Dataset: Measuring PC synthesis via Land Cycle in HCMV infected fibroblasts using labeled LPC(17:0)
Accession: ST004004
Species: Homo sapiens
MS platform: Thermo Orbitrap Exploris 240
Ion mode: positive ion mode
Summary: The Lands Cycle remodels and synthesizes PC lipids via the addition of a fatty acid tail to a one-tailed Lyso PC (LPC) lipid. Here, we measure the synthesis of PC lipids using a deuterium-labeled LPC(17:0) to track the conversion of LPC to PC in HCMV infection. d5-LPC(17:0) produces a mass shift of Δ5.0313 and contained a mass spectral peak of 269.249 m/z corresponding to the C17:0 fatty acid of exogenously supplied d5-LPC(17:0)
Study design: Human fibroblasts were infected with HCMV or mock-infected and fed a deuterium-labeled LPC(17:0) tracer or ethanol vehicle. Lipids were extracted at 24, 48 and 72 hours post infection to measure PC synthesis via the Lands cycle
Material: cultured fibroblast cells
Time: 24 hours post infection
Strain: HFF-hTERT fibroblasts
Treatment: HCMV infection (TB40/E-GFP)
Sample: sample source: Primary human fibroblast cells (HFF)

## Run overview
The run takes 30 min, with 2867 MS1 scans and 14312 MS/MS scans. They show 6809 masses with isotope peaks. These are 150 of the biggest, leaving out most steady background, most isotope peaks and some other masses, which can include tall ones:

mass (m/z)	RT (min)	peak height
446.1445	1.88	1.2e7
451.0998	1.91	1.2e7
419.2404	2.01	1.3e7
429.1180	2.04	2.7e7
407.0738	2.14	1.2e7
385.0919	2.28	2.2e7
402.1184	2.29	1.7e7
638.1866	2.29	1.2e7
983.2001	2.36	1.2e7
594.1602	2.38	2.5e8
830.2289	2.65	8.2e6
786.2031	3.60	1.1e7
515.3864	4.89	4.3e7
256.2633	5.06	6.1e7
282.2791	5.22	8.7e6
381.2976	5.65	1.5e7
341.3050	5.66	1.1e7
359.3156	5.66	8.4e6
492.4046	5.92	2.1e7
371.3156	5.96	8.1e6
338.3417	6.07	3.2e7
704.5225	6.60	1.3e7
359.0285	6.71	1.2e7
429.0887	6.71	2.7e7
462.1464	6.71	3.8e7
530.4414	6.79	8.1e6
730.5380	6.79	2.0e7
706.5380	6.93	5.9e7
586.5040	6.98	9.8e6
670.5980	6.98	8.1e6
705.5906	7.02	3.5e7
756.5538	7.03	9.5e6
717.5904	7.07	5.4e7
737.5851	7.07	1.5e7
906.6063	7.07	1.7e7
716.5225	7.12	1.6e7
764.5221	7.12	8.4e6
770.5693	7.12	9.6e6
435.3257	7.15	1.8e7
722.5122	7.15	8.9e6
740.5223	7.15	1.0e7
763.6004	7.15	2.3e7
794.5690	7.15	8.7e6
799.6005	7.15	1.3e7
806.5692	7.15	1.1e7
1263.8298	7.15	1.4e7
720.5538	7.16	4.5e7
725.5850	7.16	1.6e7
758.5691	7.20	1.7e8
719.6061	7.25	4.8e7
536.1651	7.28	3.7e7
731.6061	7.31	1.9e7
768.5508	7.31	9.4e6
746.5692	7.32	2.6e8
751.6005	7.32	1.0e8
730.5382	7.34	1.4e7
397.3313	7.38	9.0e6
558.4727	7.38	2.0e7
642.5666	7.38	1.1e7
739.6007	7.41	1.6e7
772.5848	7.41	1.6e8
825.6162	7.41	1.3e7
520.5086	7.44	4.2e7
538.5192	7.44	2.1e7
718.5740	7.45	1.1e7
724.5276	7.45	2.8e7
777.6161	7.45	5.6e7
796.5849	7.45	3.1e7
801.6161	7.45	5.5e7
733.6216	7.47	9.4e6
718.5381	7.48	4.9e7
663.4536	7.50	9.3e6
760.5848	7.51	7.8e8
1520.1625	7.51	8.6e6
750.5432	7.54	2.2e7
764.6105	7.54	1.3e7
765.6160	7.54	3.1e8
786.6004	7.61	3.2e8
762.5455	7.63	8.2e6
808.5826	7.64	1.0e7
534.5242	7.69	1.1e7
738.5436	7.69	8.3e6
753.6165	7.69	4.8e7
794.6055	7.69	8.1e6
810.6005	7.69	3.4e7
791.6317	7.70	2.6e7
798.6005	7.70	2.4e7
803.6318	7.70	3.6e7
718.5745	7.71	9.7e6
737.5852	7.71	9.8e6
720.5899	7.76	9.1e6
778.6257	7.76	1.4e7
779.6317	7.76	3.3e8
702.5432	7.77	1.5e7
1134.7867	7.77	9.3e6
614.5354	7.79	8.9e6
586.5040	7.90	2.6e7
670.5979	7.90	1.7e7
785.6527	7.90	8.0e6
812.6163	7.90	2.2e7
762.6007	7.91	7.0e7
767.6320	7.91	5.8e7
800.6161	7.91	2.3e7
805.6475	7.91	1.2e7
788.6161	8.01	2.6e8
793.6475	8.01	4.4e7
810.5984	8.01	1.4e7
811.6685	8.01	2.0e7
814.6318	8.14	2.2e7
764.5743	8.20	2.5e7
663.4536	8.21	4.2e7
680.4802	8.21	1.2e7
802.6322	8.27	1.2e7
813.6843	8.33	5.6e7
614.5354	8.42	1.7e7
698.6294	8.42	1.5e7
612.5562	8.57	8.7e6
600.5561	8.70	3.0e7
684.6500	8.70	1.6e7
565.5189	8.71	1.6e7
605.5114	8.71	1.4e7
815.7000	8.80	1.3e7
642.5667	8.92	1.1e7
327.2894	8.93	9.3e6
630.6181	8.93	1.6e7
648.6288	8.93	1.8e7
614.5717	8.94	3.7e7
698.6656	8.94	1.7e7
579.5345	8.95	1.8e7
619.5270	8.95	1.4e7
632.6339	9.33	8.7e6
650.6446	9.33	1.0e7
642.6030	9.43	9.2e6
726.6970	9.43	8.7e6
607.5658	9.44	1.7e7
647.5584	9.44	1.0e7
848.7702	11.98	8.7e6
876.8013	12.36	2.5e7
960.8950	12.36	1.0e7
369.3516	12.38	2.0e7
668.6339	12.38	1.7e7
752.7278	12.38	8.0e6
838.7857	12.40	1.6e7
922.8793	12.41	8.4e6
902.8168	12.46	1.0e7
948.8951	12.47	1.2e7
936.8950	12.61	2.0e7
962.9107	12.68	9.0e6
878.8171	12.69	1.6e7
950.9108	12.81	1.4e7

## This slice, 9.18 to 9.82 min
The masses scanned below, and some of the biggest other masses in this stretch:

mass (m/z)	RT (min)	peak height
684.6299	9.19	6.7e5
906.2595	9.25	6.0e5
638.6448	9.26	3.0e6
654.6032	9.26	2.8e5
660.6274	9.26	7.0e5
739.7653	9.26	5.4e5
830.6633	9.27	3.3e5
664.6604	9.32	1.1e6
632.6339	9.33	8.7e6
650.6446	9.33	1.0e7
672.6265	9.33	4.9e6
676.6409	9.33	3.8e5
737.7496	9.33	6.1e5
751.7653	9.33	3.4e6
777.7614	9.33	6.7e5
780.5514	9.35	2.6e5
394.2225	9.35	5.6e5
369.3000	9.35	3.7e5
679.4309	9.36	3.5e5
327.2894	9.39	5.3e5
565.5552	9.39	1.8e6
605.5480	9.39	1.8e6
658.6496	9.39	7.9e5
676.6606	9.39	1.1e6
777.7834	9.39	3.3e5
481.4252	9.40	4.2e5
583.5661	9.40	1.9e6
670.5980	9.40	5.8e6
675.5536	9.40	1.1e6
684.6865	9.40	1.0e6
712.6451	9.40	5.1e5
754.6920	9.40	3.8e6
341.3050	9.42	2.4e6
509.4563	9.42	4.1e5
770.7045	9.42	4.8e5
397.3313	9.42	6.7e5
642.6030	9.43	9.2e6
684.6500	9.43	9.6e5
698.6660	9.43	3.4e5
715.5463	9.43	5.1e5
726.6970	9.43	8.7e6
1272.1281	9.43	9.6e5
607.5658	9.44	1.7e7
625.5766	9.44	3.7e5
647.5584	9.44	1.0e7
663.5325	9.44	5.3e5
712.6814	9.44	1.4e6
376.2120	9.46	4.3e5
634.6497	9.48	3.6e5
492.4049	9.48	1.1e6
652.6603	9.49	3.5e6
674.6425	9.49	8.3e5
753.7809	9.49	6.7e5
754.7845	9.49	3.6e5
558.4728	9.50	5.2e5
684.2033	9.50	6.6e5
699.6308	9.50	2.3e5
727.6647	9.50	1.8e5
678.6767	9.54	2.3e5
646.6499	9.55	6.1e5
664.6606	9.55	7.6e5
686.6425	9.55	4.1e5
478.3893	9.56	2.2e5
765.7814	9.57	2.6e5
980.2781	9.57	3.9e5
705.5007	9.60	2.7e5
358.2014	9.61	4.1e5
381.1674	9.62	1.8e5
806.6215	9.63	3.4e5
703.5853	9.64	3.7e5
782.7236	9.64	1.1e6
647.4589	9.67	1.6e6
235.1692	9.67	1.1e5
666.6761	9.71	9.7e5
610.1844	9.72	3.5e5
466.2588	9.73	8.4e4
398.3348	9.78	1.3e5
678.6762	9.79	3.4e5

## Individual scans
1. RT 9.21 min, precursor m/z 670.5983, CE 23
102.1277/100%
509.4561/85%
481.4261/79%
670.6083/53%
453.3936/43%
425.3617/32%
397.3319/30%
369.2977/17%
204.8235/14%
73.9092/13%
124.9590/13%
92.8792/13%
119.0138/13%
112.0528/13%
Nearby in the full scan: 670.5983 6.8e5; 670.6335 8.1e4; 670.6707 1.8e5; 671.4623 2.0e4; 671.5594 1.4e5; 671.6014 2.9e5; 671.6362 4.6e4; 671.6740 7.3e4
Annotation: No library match. Formula candidates: C40H80NO6+, score 0.94. Assuming C40H80NO6+: peaks explained: 509.4561 C32H61O4+, 481.4261 C30H57O4+, 453.3936 C28H53O4+, 425.3617 C26H49O4+, 397.3319 C24H45O4+.

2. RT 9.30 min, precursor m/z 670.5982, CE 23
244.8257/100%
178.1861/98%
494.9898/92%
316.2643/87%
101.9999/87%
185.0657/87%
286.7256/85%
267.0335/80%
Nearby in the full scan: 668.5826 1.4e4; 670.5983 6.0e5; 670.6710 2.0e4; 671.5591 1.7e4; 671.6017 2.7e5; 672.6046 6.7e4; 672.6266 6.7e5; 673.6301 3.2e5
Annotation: The ion is C40H80NO6+. This scan alone may not settle the call. Much of the strong signal is not assigned to this ion.

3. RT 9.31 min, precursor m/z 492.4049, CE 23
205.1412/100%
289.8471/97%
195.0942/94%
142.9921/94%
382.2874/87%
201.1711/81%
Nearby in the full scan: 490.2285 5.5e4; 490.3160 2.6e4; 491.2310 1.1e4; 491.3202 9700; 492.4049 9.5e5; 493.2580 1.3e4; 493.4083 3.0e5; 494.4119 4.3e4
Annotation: Tentative composition C30H54NO4+. This scan alone may not settle the call. Much of the strong signal is not assigned to this ion.

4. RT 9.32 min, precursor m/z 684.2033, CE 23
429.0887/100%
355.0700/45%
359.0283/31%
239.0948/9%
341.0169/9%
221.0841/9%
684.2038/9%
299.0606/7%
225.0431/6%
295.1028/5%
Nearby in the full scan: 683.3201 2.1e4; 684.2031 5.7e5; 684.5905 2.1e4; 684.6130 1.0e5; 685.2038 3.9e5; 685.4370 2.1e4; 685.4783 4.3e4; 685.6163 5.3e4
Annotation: Likely siloxane background ion.

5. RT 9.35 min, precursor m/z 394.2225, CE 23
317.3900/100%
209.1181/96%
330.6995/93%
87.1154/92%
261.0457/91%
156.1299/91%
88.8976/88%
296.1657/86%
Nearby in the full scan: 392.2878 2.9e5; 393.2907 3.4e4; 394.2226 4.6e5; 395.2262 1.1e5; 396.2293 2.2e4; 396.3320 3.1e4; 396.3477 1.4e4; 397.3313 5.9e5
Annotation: Tentative composition C21H32NO6+. This ion alone may not settle the call.

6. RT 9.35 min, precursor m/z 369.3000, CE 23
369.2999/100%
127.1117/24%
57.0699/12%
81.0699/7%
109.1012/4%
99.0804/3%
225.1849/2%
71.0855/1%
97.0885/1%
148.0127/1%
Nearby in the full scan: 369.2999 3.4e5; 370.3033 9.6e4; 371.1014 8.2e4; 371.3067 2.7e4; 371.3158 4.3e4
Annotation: Tentative composition C22H41O4+.
Peak formulas, by exact mass: 57.0699: C4H9+; 71.0855: C5H11+; 81.0699: C6H9+; 99.0804: C6H11O+; 109.1012: C8H13+; 127.1117: C8H15O+; 225.1849: C14H25O2+; 369.2999: precursor

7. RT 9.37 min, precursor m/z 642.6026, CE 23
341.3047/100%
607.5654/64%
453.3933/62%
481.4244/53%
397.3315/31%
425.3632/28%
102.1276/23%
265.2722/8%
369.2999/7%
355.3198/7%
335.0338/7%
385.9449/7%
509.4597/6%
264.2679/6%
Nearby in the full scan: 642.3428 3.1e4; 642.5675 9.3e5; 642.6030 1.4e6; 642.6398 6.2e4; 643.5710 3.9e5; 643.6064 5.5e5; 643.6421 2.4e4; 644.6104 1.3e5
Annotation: The ion is C39H80NO5+.
Peak formulas, by exact mass: 264.2679: C18H34N+; 341.3047: C21H41O3+; 355.3198: C22H43O3+; 607.5654: C39H75O4+

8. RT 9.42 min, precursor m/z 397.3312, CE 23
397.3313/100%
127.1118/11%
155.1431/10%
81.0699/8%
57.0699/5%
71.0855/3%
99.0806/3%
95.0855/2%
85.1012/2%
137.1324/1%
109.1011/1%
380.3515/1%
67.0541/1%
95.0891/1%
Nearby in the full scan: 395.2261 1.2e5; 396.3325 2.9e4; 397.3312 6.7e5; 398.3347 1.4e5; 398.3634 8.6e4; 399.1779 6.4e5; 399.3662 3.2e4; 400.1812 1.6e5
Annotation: The ion is C24H45O4+.
Peak formulas, by exact mass: 57.0699: C4H9+; 67.0541: C5H7+; 71.0855: C5H11+; 81.0699: C6H9+; 85.1012: C6H13+; 95.0855: C7H11+; 99.0806: C6H11O+; 109.1011: C8H13+; 127.1118: C8H15O+; 137.1324: C10H17+; 155.1431: C10H19O+; 397.3313: precursor
Candidates for C24H46O5 [M+H-H2O]+, with the chance of each: [2-(hydroxymethyl)-2-(octanoyloxymethyl)butyl] decanoate, CCCCCCCCCC(=O)OCC(CC)(CO)COC(=O)CCCCCCC 0.18; other 0.82

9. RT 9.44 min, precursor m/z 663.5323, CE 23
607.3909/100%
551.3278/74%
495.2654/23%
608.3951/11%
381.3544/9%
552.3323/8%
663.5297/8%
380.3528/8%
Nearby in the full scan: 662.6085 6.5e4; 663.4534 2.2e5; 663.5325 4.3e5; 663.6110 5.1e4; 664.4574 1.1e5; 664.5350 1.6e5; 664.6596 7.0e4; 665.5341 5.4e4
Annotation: Elutes with scan 7, and together they fit one molecule, C39H76O5, as [M+NH4]+ there and [M+K]+ here. The ion is then C39H76KO5+.

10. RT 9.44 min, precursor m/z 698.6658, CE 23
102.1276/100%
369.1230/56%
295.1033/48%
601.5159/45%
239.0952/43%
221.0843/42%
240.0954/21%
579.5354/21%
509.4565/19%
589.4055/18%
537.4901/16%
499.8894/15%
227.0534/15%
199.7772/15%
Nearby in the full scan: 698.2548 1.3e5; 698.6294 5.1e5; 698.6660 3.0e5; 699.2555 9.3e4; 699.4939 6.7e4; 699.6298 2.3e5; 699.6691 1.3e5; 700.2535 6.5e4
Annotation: Tentative composition C43H88NO5+. This scan alone may not settle the call. The spectrum may be mixed.

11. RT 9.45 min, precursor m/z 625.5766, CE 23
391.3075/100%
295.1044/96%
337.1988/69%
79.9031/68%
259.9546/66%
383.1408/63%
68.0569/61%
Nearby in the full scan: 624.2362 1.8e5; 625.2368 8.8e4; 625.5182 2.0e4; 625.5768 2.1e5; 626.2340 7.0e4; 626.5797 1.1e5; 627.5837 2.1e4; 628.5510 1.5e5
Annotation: The ion is C39H77O5+. This scan alone may not settle the call. Much of the strong signal is not assigned to this ion.

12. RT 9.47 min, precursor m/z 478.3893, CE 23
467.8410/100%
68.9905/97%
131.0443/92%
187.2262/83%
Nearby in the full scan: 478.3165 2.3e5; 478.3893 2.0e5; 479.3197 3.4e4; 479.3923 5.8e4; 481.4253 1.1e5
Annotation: Tentative composition C29H52NO4+. Much of the strong signal is not assigned to this ion. The spectrum may be mixed.

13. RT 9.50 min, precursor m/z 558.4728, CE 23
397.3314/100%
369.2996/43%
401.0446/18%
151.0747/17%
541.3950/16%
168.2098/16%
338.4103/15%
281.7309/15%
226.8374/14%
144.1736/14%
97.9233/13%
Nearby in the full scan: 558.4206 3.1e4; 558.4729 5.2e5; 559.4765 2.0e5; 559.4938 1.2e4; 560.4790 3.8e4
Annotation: Tentative composition C32H64NO6+.
Peak formulas, by exact mass: 151.0747: C9H11O2+; 369.2996: C22H41O4+; 397.3314: C24H45O4+

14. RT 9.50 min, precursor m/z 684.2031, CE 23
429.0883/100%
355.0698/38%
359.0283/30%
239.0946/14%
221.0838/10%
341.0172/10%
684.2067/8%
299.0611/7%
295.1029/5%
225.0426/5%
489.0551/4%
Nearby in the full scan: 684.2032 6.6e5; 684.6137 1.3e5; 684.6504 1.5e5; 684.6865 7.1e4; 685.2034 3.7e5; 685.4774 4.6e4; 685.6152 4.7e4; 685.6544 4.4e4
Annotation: Likely siloxane background ion.

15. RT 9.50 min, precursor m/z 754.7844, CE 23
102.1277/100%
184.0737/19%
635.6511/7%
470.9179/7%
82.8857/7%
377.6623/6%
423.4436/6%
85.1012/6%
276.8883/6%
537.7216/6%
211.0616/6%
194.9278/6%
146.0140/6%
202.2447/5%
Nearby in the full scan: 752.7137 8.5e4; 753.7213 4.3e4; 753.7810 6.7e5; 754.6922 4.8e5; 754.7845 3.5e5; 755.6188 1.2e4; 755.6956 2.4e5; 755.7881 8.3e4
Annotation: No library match. Formula: undetermined. The spectrum may be mixed.

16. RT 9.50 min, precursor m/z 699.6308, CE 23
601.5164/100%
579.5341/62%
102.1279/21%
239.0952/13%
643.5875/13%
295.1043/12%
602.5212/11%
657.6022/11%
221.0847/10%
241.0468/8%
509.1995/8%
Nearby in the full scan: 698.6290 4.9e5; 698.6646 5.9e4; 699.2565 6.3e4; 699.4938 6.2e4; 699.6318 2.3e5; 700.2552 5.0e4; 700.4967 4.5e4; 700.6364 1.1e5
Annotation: Tentative composition C42H84NO6+. What was isolated is the M+1 isotope of that ion.

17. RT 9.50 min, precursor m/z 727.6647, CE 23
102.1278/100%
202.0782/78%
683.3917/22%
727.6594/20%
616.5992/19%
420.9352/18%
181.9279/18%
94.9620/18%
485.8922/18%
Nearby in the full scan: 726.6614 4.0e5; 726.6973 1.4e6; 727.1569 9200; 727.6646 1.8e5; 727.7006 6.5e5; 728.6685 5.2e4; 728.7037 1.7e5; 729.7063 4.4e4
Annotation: Tentative composition C44H88NO6+. What was isolated is the M+1 isotope of that ion. The spectrum may be mixed.

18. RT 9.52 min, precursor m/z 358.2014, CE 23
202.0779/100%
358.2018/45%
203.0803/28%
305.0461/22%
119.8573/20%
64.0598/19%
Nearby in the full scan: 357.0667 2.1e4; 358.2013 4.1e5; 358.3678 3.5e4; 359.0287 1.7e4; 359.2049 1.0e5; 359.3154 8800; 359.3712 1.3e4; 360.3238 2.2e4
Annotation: Tentative composition C21H28NO4+. This scan alone may not settle the call.

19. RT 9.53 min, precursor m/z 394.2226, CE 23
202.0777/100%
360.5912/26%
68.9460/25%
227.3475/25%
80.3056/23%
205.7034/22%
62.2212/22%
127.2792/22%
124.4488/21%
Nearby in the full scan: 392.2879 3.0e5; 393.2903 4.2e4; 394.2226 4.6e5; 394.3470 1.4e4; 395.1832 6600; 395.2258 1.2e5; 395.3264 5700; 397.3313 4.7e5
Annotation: Tentative composition C21H32NO6+. This ion alone may not settle the call.

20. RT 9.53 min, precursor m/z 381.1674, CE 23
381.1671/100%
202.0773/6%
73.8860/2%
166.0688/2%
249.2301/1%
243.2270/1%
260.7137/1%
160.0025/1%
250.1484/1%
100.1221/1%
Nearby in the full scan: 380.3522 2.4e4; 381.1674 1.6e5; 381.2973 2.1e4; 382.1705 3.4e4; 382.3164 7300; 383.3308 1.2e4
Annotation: Tentative composition C21H26NaO5+. This ion alone may not settle the call.

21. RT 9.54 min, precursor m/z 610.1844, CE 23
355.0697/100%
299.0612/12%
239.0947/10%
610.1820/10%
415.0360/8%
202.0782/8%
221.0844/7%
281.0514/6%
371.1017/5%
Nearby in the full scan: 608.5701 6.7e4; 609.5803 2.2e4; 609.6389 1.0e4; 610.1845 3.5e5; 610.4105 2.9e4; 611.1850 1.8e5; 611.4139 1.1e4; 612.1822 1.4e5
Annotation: Likely siloxane background ion.

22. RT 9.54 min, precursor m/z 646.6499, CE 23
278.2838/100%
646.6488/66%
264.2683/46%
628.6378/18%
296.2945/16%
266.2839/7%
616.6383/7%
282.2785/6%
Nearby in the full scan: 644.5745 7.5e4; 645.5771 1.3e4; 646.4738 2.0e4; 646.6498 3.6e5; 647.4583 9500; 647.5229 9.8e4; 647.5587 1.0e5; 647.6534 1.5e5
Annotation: The ion is C43H84NO2+.
Peak formulas, by exact mass: 264.2683: C18H34N+; 266.2839: C18H36N+; 278.2838: C19H36N+; 282.2785: C18H36NO+; 296.2945: C19H38NO+; 616.6383: C42H82NO+; 628.6378: C43H82NO+; 646.6488: precursor

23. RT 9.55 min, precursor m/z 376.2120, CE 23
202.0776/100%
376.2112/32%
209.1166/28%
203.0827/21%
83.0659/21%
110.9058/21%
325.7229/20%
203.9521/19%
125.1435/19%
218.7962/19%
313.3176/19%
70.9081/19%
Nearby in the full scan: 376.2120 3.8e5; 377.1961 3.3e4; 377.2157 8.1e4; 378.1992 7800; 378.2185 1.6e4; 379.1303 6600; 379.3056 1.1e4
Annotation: Tentative composition C21H30NO5+. This scan alone may not settle the call. Much of the strong signal is not assigned to this ion.

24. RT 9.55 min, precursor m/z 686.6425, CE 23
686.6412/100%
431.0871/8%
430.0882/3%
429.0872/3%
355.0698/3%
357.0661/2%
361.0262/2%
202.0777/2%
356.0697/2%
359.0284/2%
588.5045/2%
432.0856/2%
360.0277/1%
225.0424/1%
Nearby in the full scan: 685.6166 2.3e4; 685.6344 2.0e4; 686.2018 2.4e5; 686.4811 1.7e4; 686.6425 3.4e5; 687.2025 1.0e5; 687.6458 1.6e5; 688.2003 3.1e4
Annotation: Tentative composition C43H85NNaO3+. This ion alone may not settle the call. The spectrum may be mixed.

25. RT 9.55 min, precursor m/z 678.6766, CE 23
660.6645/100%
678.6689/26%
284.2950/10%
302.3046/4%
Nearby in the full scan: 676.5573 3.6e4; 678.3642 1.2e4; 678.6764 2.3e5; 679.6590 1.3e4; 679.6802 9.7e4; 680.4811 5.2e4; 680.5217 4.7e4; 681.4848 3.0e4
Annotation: Ion C44H88NO3+, likely [M+H]+ of C44H87NO3; structure open.
Peak formulas, by exact mass: 284.2950: C18H38NO+; 302.3046: C18H40NO2+; 660.6645: C44H86NO2+; 678.6689: precursor

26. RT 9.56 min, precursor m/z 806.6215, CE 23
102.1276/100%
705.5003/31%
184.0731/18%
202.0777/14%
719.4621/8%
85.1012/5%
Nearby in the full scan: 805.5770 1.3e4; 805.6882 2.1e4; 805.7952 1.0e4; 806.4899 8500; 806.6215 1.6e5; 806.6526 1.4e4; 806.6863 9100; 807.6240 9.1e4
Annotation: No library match. Formula: undetermined.

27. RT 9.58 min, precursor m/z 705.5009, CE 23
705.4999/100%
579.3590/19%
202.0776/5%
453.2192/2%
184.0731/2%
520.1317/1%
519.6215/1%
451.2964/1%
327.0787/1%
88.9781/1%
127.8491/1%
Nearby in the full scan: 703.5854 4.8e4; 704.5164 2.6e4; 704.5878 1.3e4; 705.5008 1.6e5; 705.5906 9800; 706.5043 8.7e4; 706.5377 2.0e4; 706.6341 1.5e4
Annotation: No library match. Formula candidates: C45H70O4P+, score 0.40.

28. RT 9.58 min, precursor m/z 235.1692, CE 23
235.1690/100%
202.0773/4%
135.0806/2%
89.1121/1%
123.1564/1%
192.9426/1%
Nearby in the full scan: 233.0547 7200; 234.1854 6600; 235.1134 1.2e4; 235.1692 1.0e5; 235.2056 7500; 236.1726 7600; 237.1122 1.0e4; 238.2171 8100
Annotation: Tentative composition C15H23O2+. This scan alone may not settle the call.

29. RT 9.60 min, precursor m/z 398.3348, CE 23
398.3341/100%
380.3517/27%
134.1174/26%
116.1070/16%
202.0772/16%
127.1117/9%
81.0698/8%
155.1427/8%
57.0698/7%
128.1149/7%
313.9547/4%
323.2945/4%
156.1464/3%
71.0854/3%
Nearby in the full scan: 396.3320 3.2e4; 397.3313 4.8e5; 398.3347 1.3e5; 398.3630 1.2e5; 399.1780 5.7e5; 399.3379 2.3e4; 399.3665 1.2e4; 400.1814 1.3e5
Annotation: The ion is C24H45O4+. What was isolated is the M+1 isotope of that ion.

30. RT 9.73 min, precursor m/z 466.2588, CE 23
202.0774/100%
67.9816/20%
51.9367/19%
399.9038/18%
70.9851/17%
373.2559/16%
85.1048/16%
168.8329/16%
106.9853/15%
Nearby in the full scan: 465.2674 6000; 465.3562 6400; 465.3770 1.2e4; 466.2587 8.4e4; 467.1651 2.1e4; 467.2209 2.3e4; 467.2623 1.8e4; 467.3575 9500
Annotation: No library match. Formula candidates: C28H36NO5+, score 0.21.

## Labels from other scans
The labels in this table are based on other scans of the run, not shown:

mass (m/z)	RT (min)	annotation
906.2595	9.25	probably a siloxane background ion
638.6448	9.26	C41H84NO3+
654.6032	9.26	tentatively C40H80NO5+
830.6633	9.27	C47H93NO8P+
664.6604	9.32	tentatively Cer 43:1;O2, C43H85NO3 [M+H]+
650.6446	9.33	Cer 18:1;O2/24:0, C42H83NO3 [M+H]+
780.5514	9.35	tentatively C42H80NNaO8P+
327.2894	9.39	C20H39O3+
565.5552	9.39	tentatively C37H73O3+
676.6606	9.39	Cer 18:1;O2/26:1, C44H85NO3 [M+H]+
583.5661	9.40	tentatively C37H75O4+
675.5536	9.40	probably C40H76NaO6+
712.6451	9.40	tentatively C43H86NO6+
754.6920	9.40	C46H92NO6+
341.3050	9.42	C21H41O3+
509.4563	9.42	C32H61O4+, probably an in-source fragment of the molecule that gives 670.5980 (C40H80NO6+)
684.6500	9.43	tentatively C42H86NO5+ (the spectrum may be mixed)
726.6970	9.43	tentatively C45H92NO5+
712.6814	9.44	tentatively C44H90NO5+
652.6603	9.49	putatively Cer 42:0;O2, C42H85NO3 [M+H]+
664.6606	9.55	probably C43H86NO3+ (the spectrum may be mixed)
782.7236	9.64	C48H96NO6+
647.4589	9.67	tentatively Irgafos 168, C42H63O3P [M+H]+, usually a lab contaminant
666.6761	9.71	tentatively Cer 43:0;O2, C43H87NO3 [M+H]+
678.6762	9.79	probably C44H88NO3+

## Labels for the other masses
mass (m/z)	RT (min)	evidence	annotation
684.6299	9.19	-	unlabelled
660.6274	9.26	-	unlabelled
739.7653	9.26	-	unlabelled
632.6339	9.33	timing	probably [M+H-H2O]+ of the molecule that gives 650.6446 (Cer 18:1;O2/24:0)
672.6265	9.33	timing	probably [M+Na]+ of the molecule that gives 650.6446 (Cer 18:1;O2/24:0)
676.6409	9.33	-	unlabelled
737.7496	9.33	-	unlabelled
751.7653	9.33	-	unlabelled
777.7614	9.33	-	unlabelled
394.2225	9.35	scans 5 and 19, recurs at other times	tentatively C21H32NO6+ (perhaps background, or a peak's tail)
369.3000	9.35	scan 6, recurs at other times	tentatively C22H41O4+ (perhaps background, or a peak's tail)
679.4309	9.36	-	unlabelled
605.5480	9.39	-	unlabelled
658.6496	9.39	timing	probably [M+H-H2O]+ of the molecule that gives 676.6606 (Cer 18:1;O2/26:1)
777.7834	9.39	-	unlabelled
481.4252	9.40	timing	probably an in-source fragment of the molecule that gives 670.5980 (C40H80NO6+)
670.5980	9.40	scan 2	probably C40H80NO6+ (the spectrum may be mixed)
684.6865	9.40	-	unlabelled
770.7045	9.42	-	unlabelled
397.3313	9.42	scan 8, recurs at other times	C24H45O4+ (perhaps background, or a peak's tail)
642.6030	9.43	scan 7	C39H80NO5+, which with 647.5584, 663.5325, 607.5658 and 1272.1281 fits [M+NH4]+ of C39H76O5
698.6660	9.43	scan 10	tentatively C43H88NO5+ (the spectrum may be mixed)
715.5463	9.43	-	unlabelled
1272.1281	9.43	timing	probably [2M+Na]+ of the molecule that gives 642.6030 (C39H76O5)
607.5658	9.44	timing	probably [M+H-H2O]+ of the molecule that gives 642.6030 (C39H76O5)
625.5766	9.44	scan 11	probably C39H77O5+ (the spectrum may be mixed)
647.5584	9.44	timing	probably [M+Na]+ of the molecule that gives 642.6030 (C39H76O5)
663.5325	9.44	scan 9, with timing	probably [M+K]+ of the molecule that gives 642.6030 (C39H76O5)
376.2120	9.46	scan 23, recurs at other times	tentatively C21H30NO5+ (the spectrum may be mixed) (perhaps background, or a peak's tail)
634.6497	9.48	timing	probably [M+H-H2O]+ of the molecule that gives 652.6603 (putatively Cer 42:0;O2)
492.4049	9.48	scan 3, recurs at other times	tentatively C30H54NO4+ (the spectrum may be mixed) (perhaps background, or a peak's tail)
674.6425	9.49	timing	probably [M+Na]+ of the molecule that gives 652.6603 (putatively Cer 42:0;O2)
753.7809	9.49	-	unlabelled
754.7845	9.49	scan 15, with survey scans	probably an isotope peak of 753.7809
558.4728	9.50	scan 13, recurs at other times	tentatively C32H64NO6+ (perhaps background, or a peak's tail)
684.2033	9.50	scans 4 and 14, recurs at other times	probably a siloxane background ion (perhaps background, or a peak's tail)
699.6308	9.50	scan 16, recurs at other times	perhaps an isotope peak of C42H84NO6+ (perhaps background, or a peak's tail)
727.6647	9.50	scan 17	perhaps an isotope peak of C44H88NO6+
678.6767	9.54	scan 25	probably C44H87NO3 [M+H]+
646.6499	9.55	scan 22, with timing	probably [M+H-H2O]+ of the molecule that gives 664.6606 (C43H85NO3)
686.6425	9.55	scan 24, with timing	probably [M+Na]+ of the molecule that gives 664.6606 (C43H85NO3)
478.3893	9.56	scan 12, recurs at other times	tentatively C29H52NO4+ (the spectrum may be mixed) (perhaps background, or a peak's tail)
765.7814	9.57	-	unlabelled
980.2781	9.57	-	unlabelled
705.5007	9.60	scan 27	unlabelled
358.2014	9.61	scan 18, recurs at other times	tentatively C21H28NO4+ (perhaps background, or a peak's tail)
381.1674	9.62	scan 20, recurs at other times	tentatively C21H26NaO5+ (perhaps background, or a peak's tail)
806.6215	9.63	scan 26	unlabelled
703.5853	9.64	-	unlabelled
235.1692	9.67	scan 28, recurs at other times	tentatively C15H23O2+ (perhaps background, or a peak's tail)
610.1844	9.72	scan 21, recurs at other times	probably a siloxane background ion (perhaps background, or a peak's tail)
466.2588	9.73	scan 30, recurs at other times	unlabelled (perhaps background, or a peak's tail)
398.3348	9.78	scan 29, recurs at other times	perhaps an isotope peak of C24H45O4+ (perhaps background, or a peak's tail)

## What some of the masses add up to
- At 9.33 min, 3 masses probably come from one molecule, Cer 18:1;O2/24:0 (C42H83NO3): 650.6446 [M+H]+, 672.6265 [M+Na]+ and 632.6339 [M+H-H2O]+.
- At 9.39 min, 2 masses probably come from one molecule, Cer 18:1;O2/26:1 (C44H85NO3): 676.6606 [M+H]+ and 658.6496 [M+H-H2O]+.
- At 9.43 min, 5 masses probably come from one molecule, C39H76O5: 642.6030 [M+NH4]+, 647.5584 [M+Na]+, 663.5325 [M+K]+, 607.5658 [M+H-H2O]+ and 1272.1281 [2M+Na]+.
- At 9.49 min, 3 masses probably come from one molecule, putatively Cer 42:0;O2 (C42H85NO3): 652.6603 [M+H]+, 674.6425 [M+Na]+ and 634.6497 [M+H-H2O]+.
- At 9.55 min, 3 masses probably come from one molecule, C43H85NO3: 664.6606 [M+H]+, 686.6425 [M+Na]+ and 646.6499 [M+H-H2O]+.